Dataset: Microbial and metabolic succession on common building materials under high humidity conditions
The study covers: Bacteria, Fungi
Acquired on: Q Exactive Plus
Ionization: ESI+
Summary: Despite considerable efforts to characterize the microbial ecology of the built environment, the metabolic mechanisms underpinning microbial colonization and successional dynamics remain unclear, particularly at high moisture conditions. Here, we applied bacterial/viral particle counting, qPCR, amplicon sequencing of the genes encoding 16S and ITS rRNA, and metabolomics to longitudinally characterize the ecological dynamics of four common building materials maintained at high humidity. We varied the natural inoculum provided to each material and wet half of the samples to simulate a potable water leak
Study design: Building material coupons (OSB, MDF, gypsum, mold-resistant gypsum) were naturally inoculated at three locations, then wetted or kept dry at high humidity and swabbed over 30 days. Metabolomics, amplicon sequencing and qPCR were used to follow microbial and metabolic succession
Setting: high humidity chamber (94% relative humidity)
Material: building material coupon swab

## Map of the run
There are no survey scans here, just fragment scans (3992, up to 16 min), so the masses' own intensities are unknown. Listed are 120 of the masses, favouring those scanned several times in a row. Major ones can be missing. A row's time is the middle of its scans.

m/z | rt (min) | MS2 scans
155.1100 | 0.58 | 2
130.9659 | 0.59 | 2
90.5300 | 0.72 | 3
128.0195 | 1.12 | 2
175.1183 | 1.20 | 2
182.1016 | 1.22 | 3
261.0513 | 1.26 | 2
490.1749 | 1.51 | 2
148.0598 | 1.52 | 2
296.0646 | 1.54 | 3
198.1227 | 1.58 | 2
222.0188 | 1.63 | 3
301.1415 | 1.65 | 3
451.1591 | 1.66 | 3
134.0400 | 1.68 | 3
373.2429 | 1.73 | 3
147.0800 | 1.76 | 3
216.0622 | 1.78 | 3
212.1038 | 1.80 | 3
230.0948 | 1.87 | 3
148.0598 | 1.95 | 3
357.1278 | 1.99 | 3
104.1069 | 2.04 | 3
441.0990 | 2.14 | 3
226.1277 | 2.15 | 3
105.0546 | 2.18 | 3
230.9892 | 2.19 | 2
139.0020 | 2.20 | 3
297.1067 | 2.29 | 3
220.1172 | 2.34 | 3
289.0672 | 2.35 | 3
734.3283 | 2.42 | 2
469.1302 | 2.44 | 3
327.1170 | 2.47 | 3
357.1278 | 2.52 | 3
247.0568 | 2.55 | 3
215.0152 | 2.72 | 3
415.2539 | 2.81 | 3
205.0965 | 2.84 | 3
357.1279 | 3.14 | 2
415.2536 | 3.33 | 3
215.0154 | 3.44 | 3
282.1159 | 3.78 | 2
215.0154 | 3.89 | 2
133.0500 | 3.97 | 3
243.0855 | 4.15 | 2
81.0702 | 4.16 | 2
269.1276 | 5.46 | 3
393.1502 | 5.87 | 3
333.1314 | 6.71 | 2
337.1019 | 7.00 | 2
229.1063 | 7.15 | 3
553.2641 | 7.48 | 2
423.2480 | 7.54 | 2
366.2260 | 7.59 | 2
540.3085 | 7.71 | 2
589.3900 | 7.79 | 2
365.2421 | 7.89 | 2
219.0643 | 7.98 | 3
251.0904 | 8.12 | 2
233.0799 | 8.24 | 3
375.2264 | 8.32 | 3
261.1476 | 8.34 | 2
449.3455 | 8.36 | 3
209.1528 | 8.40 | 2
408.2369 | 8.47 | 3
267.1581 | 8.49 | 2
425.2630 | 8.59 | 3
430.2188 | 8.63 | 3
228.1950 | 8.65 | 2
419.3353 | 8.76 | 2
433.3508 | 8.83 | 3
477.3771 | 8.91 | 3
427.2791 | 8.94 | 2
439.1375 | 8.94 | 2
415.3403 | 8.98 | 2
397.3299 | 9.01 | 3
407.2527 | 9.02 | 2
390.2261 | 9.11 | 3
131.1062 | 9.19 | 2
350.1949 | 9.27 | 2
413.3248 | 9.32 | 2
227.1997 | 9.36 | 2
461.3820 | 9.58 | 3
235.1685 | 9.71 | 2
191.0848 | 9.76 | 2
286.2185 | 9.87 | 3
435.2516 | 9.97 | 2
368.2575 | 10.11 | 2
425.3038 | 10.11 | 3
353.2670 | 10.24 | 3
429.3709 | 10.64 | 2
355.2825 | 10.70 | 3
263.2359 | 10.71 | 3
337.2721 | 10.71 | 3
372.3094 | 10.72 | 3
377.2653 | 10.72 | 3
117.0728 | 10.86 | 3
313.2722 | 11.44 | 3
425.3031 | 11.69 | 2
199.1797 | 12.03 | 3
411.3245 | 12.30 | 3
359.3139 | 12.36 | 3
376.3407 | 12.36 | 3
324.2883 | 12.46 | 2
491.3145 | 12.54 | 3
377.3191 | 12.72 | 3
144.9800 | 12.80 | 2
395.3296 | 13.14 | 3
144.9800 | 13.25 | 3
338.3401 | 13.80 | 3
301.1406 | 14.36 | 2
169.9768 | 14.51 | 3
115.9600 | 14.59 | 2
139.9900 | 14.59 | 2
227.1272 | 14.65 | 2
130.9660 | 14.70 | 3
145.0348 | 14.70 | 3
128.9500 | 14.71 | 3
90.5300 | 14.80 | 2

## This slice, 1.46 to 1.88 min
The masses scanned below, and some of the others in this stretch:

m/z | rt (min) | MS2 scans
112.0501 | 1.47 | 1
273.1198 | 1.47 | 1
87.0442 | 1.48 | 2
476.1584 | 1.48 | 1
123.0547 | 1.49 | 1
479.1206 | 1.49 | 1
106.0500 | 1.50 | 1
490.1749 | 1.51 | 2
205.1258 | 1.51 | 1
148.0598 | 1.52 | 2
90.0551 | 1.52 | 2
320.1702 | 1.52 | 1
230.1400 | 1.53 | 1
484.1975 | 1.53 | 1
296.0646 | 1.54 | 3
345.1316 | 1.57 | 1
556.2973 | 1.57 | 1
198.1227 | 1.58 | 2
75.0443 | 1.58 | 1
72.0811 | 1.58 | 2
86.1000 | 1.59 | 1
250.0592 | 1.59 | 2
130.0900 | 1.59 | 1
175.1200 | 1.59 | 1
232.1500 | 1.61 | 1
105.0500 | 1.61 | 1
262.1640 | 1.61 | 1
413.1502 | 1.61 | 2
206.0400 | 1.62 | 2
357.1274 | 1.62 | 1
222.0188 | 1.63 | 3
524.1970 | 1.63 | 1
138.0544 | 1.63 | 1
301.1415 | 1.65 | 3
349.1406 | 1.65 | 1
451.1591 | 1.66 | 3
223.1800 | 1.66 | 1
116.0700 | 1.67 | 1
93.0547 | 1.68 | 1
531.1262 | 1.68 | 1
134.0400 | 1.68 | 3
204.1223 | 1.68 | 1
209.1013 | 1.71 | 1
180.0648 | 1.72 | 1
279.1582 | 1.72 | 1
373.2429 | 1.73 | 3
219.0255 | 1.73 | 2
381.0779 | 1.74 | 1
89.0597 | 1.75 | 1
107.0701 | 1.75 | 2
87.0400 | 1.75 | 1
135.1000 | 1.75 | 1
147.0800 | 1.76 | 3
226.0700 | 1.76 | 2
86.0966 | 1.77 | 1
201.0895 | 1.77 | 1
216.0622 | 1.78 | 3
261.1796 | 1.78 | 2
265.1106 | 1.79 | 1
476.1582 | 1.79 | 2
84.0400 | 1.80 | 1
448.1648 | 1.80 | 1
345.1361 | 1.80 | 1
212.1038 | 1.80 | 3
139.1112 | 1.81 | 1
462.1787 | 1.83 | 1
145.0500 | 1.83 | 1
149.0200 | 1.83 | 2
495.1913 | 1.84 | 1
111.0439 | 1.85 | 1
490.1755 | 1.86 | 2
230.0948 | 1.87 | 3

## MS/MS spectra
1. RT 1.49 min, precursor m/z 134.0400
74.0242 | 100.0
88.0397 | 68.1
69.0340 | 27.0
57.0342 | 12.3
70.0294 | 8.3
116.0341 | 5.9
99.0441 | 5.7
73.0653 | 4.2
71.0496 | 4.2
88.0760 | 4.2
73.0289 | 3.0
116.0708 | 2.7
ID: Fragments with one fitting formula: 70.0294 C3H4NO+. No formula scored well. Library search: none.

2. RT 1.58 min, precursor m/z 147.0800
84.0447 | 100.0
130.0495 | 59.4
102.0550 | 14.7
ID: No formula scored well. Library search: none.

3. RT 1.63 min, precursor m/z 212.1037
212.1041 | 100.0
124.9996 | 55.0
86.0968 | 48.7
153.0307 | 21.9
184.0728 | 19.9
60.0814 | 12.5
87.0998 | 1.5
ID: [M]+ of C7H19NO4P, probably 2-[ethoxy(hydroxy)phosphoryl]oxyethyl-trimethylazanium, CCOP(=O)(O)OCC[N+](C)(C)C. Estimated probability 0.79.
Structure candidates for C7H19NO4P [M]+, most likely first:
  2-[ethoxy(hydroxy)phosphoryl]oxyethyl-trimethylazanium, CCOP(=O)(O)OCC[N+](C)(C)C, p=0.79
  other, p=0.21
Peaks:
  60.0814 = C3H10N+ protonated trimethylamine
  86.0968 = C5H12N+
  124.9996 = C2H6O4P+ loss of C5H13N
  153.0307 = C4H10O4P+ (*CCOP(=O)(O)OCC)
  184.0728 = C5H15NO4P+ phosphocholine head group
  212.1041 = C7H19NO4P+ (precursor)

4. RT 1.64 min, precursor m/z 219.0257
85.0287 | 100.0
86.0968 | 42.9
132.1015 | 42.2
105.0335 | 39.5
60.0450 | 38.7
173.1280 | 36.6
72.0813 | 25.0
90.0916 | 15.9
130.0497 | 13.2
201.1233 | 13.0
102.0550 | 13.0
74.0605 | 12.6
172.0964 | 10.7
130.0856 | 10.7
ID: Fragments with one fitting formula: 85.0287 C4H5O2+, 60.0450 C2H6NO+. No formula scored well. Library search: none.

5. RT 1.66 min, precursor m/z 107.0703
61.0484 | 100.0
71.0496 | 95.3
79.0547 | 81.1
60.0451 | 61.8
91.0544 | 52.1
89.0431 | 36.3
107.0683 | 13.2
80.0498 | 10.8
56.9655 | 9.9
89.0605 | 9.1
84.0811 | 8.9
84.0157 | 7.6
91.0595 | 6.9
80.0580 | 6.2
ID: Ion C4H11O3+, likely [M+H]+ of C4H10O3; structure open. Some main peaks are unassigned, so the spectrum may be mixed.

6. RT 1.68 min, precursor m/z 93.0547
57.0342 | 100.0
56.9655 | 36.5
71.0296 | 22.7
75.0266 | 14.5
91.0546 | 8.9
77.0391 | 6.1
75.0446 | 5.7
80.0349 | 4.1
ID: [M+H]+ of C3H8O3; best candidate, uncertain: Glycerol, OCC(O)CO. Estimated probability 0.62. Likely class: Organooxygen compounds. A better scan would help confirm this.
Structure candidates for C3H8O3 [M+H]+, most likely first:
  Glycerol, OCC(O)CO, p=0.62
  propane-1,1,2-triol, CC(O)C(O)O, p=0.07
  propane-1,2,2-triol, CC(O)(O)CO, p=0.03
  other, p=0.28
Peaks:
  57.0342 = C3H5O+ loss of 2 H2O
  75.0446 = C3H7O2+ loss of H2O

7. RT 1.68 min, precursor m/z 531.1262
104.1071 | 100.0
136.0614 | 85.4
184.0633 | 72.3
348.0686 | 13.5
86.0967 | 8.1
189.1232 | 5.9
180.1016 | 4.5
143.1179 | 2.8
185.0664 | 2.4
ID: Fragments with one fitting formula: 136.0614 C5H6N5+, 104.1071 C5H14NO+, 86.0967 C5H12N+. Often a marker: 136.0614 (protonated adenine), 104.1071 (choline); isomers are possible. No formula scored well. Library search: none.

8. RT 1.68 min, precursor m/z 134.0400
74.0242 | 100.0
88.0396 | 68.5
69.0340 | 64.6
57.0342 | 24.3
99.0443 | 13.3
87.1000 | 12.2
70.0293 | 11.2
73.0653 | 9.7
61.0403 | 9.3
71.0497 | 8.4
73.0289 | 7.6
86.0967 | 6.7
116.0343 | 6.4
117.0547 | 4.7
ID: Fragments with one fitting formula: 73.0653 C4H9O+, 73.0289 C3H5O2+, 71.0497 C4H7O+, 70.0293 C3H4NO+. No formula scored well. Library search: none.

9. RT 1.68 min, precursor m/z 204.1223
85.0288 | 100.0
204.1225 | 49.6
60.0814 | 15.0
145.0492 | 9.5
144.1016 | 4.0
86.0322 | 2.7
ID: Level 2: Acetylcarnitine | C9H18NO4 | [M]+ | [N+](C)(C)(C)CC(CC(=O)O)OC(C)=O Shorthand CAR 2:0.
Peaks:
  60.0814 = C3H10N+ protonated trimethylamine
  85.0288 = C4H5O2+ acylcarnitine marker
  144.1016 = C7H14NO2+ loss of C2H4O2
  145.0492 = C6H9O4+ (*CC(CC(=O)O)OC(C)=O)
  204.1225 = C9H18NO4+ (precursor)

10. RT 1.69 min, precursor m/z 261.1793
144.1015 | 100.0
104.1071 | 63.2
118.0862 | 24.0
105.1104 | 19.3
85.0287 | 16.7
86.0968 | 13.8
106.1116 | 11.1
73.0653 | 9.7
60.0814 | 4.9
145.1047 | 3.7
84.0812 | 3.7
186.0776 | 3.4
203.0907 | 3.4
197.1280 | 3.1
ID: Tentative composition C12H25N2O4+. Estimated probability 0.51.
Peaks:
  60.0814 = C3H10N+
  73.0653 = C4H9O+
  85.0287 = C4H5O2+
  86.0968 = C5H12N+
  104.1071 = C5H14NO+
  118.0862 = C5H12NO2+
  144.1015 = C7H14NO2+

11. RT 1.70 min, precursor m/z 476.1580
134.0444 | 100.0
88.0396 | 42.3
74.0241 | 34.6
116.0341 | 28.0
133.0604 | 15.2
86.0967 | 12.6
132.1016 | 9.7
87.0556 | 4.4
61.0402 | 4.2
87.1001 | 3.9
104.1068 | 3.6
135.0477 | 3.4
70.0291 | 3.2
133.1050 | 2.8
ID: Fragments with one fitting formula: 132.1016 C6H14NO2+, 116.0341 C4H6NO3+, 88.0396 C3H6NO2+, 86.0967 C5H12N+, 74.0241 C2H4NO2+. Ranked ion formulas (unconfirmed): C29H22N3O4+, score 0.26. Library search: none.

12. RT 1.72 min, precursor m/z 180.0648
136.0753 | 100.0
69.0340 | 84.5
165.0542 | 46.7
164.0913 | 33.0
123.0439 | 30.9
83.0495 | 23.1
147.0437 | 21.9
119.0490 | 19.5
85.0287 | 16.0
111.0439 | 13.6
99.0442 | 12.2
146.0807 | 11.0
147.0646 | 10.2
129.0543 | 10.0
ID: Tentative composition C9H10NO3+. A better scan would help confirm this. Estimated probability 0.90.
Structure candidates for C9H9NO3 [M+H]+, most likely first:
  O=C(O)CCC(=O)c1cccnc1, p=0.08
  Adrenochrome, CN1CC(O)C2=CC(=O)C(=O)C=C21, p=0.05
  other, p=0.87
Peaks:
  69.0340 = C4H5O+
  83.0495 = C5H7O+ loss of C4H3NO2
  85.0287 = C4H5O2+ loss of C5H5NO
  99.0442 = C5H7O2+ loss of C4H3NO
  111.0439 = C6H7O2+ loss of C3H3NO
  119.0490 = C8H7O+ loss of CH3NO2
  123.0439 = C7H7O2+ loss of C2H3NO
  136.0753 = C8H10NO+ loss of CO2

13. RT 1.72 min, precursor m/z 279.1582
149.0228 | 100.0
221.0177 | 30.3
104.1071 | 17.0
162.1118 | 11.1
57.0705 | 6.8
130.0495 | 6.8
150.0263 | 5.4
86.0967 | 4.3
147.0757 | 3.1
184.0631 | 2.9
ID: Ion C16H23O4+, likely [M+H]+ of C16H22O4; structure open. Estimated probability 0.74. Likely class: Benzene and substituted derivatives. A better scan would help confirm this.
Peaks:
  57.0705 = C4H9+
  149.0228 = C8H5O3+

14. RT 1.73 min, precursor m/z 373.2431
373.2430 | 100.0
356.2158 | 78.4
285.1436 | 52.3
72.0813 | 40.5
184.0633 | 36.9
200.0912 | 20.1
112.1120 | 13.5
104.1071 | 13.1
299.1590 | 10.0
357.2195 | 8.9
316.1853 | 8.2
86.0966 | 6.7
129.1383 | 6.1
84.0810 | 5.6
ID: Ion C17H33N4O5+, likely [M+H]+ of C17H32N4O5; structure open. Estimated probability 0.97. Likely class: Carboxylic acids and derivatives.
Structure candidates for C17H32N4O5 [M+H]+, most likely first:
  Kojistatin A, CCC(C)C(NC(=O)C1OC1C(=O)O)C(=O)NCCCCNCCCN, p=0.23
  CC(C)CC(NC(=O)C1OC1C(=O)O)C(=O)N(CCCN)CCCCN, p=0.06
  CC(C)CC(NC(=O)C1OC1C(=O)O)C(=O)NCCCCNCCCN (in silico), p=0.03
  other, p=0.68
Peaks:
  72.0813 = C4H10N+
  84.0810 = C5H10N+
  86.0966 = C5H12N+
  104.1071 = C5H14NO+
  112.1120 = C7H14N+
  129.1383 = C7H17N2+
  184.0633 = C11H8N2O+•
  200.0912 = C9H14NO4+
  285.1436 = C13H21N2O5+ loss of C4H12N2
  299.1590 = C14H23N2O5+ loss of C3H10N2
  316.1853 = C14H26N3O5+ loss of C3H7N
  373.2430 = C17H33N4O5+ (precursor)

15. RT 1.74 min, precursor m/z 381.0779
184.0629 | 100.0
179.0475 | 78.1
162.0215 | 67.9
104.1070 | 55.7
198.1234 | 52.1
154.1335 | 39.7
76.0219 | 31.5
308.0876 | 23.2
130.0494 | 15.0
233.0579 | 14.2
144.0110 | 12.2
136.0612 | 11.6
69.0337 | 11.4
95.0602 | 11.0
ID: Fragments with one fitting formula: 154.1335 C8H16N3+, 130.0494 C5H8NO3+, 104.1070 C5H14NO+, 95.0602 C5H7N2+, 69.0337 C4H5O+. Often a marker: 104.1070 (choline); isomers are possible. Ranked ion formulas (unconfirmed): C14H17N6O3S2+, score 0.10. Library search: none.

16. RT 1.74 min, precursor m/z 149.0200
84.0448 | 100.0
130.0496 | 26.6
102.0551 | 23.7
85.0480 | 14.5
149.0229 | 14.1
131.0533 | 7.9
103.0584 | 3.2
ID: No formula scored well. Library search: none.

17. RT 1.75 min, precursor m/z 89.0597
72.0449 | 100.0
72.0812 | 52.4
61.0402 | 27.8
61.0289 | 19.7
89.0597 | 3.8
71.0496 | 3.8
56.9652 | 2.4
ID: Composition C4H9O2+; not identified further. A better scan would help confirm this. Some main peaks are unassigned, so the spectrum may be mixed.

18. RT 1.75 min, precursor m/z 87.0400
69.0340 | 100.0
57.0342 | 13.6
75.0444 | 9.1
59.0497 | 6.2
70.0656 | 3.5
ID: No formula scored well. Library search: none.

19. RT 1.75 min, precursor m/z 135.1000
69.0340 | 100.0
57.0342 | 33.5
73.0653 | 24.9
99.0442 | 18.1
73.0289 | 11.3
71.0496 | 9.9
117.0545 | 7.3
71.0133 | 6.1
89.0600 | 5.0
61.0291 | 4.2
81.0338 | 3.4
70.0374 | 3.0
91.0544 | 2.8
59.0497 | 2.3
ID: Fragments with one fitting formula: 89.0600 C4H9O2+. No formula scored well. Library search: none.

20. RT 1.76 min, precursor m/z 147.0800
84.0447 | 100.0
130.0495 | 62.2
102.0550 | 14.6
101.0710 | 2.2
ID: No formula scored well. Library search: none.

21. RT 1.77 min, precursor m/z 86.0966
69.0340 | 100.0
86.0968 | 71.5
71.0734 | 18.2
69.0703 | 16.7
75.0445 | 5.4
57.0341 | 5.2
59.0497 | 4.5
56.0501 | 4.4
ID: Tentative composition C5H12N+.

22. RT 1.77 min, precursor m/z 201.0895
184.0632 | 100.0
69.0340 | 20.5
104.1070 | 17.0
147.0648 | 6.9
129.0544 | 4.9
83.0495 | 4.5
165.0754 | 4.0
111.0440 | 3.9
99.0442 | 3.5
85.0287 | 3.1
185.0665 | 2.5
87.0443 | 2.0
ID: Mass differences fit NH3 to 184.0632. Fragments with one fitting formula: 104.1070 C5H14NO+, 69.0340 C4H5O+. Often a marker: 104.1070 (choline); isomers are possible. No formula scored well. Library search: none.

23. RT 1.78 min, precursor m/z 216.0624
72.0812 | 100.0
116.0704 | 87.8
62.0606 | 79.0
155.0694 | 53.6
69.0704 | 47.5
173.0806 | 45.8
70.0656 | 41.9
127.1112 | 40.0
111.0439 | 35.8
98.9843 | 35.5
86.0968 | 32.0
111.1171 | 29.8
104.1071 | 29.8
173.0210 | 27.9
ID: [M+H]+ of C5H14NO6P, probably glycerol-3-phosphoethanolamine, NCCOP(=O)(O)OCC(O)CO. Estimated probability 0.84.
Structure candidates for C5H14NO6P [M+H]+, most likely first:
  glycerol-3-phosphoethanolamine, NCCOP(=O)(O)OCC(O)CO, p=0.84
  other, p=0.16
Peaks:
  62.0606 = C2H8NO+
  69.0704 = C5H9+
  70.0656 = C4H8N+
  72.0812 = C4H10N+
  86.0968 = C5H12N+
  98.9843 = H4O4P+
  104.1071 = C5H14NO+
  116.0704 = C5H10NO2+
  173.0210 = C3H10O6P+ loss of C2H5N

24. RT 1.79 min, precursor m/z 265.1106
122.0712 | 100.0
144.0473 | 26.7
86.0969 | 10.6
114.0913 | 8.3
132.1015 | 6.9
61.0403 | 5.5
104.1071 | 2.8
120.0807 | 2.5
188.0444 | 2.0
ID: Composition C12H17N4OS+; not identified further. Estimated probability 1.00. Likely class: Diazines.
Peaks:
  86.0969 = C5H12N+
  114.0913 = C6H12NO+
  122.0712 = C6H8N3+
  144.0473 = C6H10NOS+

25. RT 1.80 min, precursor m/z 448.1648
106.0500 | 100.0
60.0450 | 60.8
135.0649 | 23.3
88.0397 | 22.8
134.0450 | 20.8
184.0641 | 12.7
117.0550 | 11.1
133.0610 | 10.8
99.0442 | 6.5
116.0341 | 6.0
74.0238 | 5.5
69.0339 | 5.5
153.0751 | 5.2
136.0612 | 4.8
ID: Fragments with one fitting formula: 117.0550 C5H9O3+, 116.0341 C4H6NO3+, 106.0500 C3H8NO3+, 99.0442 C5H7O2+, 88.0397 C3H6NO2+, 74.0238 C2H4NO2+, 69.0339 C4H5O+, 60.0450 C2H6NO+. No formula scored well. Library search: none.

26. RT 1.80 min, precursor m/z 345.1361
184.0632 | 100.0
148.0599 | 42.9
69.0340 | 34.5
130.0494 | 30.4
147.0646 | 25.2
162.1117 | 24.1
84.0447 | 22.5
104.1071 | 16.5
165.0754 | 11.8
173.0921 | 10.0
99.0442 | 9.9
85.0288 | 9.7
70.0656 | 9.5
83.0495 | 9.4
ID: Fragments with one fitting formula: 173.0921 C7H13N2O3+, 130.0494 C5H8NO3+, 104.1071 C5H14NO+, 99.0442 C5H7O2+, 85.0288 C4H5O2+, 84.0447 C4H6NO+, 83.0495 C5H7O+, 70.0656 C4H8N+, 69.0340 C4H5O+. Often a marker: 104.1071 (choline), 84.0447 (glutamate or glutamine fragment); isomers are possible. No formula scored well. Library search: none.

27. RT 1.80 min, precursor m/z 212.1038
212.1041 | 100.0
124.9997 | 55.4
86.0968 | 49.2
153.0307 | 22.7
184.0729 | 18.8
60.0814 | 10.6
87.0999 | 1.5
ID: [M]+ of C7H19NO4P, probably 2-[ethoxy(hydroxy)phosphoryl]oxyethyl-trimethylazanium, CCOP(=O)(O)OCC[N+](C)(C)C. Estimated probability 0.79.
Structure candidates for C7H19NO4P [M]+, most likely first:
  2-[ethoxy(hydroxy)phosphoryl]oxyethyl-trimethylazanium, CCOP(=O)(O)OCC[N+](C)(C)C, p=0.79
  other, p=0.21
Peaks:
  60.0814 = C3H10N+ protonated trimethylamine
  86.0968 = C5H12N+
  124.9997 = C2H6O4P+ loss of C5H13N
  153.0307 = C4H10O4P+ (*CCOP(=O)(O)OCC)
  184.0729 = C5H15NO4P+ phosphocholine head group
  212.1041 = C7H19NO4P+ (precursor)

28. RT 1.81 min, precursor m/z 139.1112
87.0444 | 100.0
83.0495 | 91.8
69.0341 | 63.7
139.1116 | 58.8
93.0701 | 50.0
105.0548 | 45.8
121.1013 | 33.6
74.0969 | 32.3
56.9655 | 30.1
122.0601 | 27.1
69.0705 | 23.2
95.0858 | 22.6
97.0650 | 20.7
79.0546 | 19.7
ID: Composition C9H15O+; not identified further. Estimated probability 1.00.
Peaks:
  69.0341 = C4H5O+ loss of C5H10
  69.0705 = C5H9+ loss of C4H6O
  79.0546 = C6H7+ loss of C3H8O
  83.0495 = C5H7O+ loss of C4H8
  93.0701 = C7H9+ loss of C2H6O
  95.0858 = C7H11+ loss of C2H4O
  97.0650 = C6H9O+ loss of C3H6
  121.1013 = C9H13+ loss of H2O
  139.1116 = C9H15O+ (precursor)

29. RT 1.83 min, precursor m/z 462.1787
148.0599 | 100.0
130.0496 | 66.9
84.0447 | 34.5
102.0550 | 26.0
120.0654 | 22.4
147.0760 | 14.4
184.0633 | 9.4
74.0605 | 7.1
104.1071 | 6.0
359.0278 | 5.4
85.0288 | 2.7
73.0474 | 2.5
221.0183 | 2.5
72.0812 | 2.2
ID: Fragments with one fitting formula: 147.0760 C5H11N2O3+, 130.0496 C5H8NO3+, 120.0654 C4H10NO3+, 104.1071 C5H14NO+, 102.0550 C4H8NO2+, 84.0447 C4H6NO+, 74.0605 C3H8NO+. Often a marker: 84.0447 (glutamate or glutamine fragment); isomers are possible. Ranked ion formulas (unconfirmed): C21H28N5O5S+, score 0.38. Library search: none.

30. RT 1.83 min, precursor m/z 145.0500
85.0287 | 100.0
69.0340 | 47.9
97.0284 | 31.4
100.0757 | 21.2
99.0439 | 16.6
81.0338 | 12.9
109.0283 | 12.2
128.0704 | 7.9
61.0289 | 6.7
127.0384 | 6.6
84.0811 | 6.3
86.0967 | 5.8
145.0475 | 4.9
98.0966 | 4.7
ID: Mass differences fit 2 H2O to 109.0283, CH2O2 to 99.0439, C2H4O2 to 85.0287, CH2O2 + H2O to 81.0338. Fragments with one fitting formula: 99.0439 C5H7O2+, 97.0284 C5H5O2+, 85.0287 C4H5O2+, 81.0338 C5H5O+, 69.0340 C4H5O+, 61.0289 C2H5O2+. No formula scored well. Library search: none.

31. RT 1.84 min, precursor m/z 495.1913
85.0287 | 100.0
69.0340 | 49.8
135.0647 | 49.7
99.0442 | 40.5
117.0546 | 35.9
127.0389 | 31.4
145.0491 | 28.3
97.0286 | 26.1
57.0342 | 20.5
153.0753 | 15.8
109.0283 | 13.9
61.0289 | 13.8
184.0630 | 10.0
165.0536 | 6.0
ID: Fragments with one fitting formula: 127.0389 C6H7O3+, 117.0546 C5H9O3+, 109.0283 C6H5O2+, 99.0442 C5H7O2+, 97.0286 C5H5O2+, 85.0287 C4H5O2+, 69.0340 C4H5O+, 61.0289 C2H5O2+. Ranked ion formulas (unconfirmed): C18H31N4O12+, score 0.27. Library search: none.

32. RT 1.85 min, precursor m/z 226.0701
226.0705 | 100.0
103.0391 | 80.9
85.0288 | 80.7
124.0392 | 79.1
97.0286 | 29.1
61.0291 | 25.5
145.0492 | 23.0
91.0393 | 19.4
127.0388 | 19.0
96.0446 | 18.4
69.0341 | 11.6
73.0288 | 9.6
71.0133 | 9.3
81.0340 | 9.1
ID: Composition C10H12NO5+; not identified further. Estimated probability 0.98.
Peaks:
  61.0291 = C2H5O2+
  69.0341 = C4H5O+
  71.0133 = C3H3O2+
  73.0288 = C3H5O2+
  81.0340 = C5H5O+
  85.0288 = C4H5O2+
  91.0393 = C3H7O3+
  96.0446 = C5H6NO+
  97.0286 = C5H5O2+
  103.0391 = C4H7O3+
  124.0392 = C6H6NO2+
  127.0388 = C6H7O3+ loss of C4H5NO2
  145.0492 = C6H9O4+ loss of C4H3NO
  226.0705 = C10H12NO5+ (precursor)

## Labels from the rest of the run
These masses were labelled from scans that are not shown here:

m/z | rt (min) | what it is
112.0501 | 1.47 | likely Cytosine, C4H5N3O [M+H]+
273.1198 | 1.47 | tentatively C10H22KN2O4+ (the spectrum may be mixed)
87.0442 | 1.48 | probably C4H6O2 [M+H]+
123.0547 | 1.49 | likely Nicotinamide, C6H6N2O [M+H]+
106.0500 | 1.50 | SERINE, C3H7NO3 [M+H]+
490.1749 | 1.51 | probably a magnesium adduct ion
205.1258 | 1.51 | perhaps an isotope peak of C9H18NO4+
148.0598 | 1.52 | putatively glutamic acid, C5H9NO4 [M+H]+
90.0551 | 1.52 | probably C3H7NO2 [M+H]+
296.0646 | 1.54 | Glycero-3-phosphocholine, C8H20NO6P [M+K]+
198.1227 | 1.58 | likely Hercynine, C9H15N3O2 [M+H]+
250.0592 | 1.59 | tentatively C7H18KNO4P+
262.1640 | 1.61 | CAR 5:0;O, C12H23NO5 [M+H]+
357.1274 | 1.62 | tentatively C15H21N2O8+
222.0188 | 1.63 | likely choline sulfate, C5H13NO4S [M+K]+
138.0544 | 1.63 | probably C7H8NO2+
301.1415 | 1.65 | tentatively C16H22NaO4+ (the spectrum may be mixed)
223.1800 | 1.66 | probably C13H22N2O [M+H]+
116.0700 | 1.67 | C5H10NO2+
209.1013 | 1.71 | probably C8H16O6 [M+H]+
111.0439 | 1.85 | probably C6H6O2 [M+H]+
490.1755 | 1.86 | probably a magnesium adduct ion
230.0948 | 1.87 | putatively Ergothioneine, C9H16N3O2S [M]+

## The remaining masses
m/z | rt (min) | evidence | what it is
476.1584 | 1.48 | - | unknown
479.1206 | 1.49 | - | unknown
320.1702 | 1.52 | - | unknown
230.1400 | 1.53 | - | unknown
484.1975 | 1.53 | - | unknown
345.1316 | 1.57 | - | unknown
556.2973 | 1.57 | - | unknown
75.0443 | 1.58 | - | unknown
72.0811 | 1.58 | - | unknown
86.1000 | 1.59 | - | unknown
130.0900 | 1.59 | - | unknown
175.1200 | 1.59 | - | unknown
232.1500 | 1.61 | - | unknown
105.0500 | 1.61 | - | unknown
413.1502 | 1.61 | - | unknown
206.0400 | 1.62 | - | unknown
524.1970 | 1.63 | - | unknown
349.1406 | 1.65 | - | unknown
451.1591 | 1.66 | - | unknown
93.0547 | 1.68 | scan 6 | tentatively Glycerol, C3H8O3 [M+H]+
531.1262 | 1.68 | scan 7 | unknown
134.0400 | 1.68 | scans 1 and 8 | unknown
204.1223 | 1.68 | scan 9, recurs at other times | putatively Acetylcarnitine, C9H18NO4 [M]+ (perhaps background, or a peak's tail)
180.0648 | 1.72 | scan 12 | tentatively C9H10NO3+
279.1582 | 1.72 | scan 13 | probably C16H22O4 [M+H]+
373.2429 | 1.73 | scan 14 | probably C17H32N4O5 [M+H]+
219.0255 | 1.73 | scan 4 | unknown
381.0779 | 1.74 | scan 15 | unknown
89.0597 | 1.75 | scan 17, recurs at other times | probably C4H9O2+ (the spectrum may be mixed) (perhaps background, or a peak's tail)
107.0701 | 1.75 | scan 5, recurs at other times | probably C4H10O3 [M+H]+ (the spectrum may be mixed) (perhaps background, or a peak's tail)
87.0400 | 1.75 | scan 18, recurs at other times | unknown (perhaps background, or a peak's tail)
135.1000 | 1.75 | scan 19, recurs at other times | unknown (perhaps background, or a peak's tail)
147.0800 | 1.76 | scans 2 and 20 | unknown
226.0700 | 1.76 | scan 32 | C10H12NO5+
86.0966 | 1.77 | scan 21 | tentatively C5H12N+
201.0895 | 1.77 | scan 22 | unknown
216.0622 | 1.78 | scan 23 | likely glycerol-3-phosphoethanolamine, C5H14NO6P [M+H]+
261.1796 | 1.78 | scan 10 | tentatively C12H25N2O4+
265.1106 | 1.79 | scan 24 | C12H17N4OS+
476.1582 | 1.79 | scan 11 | unknown
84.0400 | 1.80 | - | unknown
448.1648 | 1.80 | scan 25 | unknown
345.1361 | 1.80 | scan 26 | unknown
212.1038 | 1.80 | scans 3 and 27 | likely 2-[ethoxy(hydroxy)phosphoryl]oxyethyl-trimethylazanium, C7H19NO4P [M]+
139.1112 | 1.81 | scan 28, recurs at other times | C9H15O+ (perhaps background, or a peak's tail)
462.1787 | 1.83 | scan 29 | unknown
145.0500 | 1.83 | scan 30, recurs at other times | unknown (perhaps background, or a peak's tail)
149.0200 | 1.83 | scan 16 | unknown
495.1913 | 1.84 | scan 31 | unknown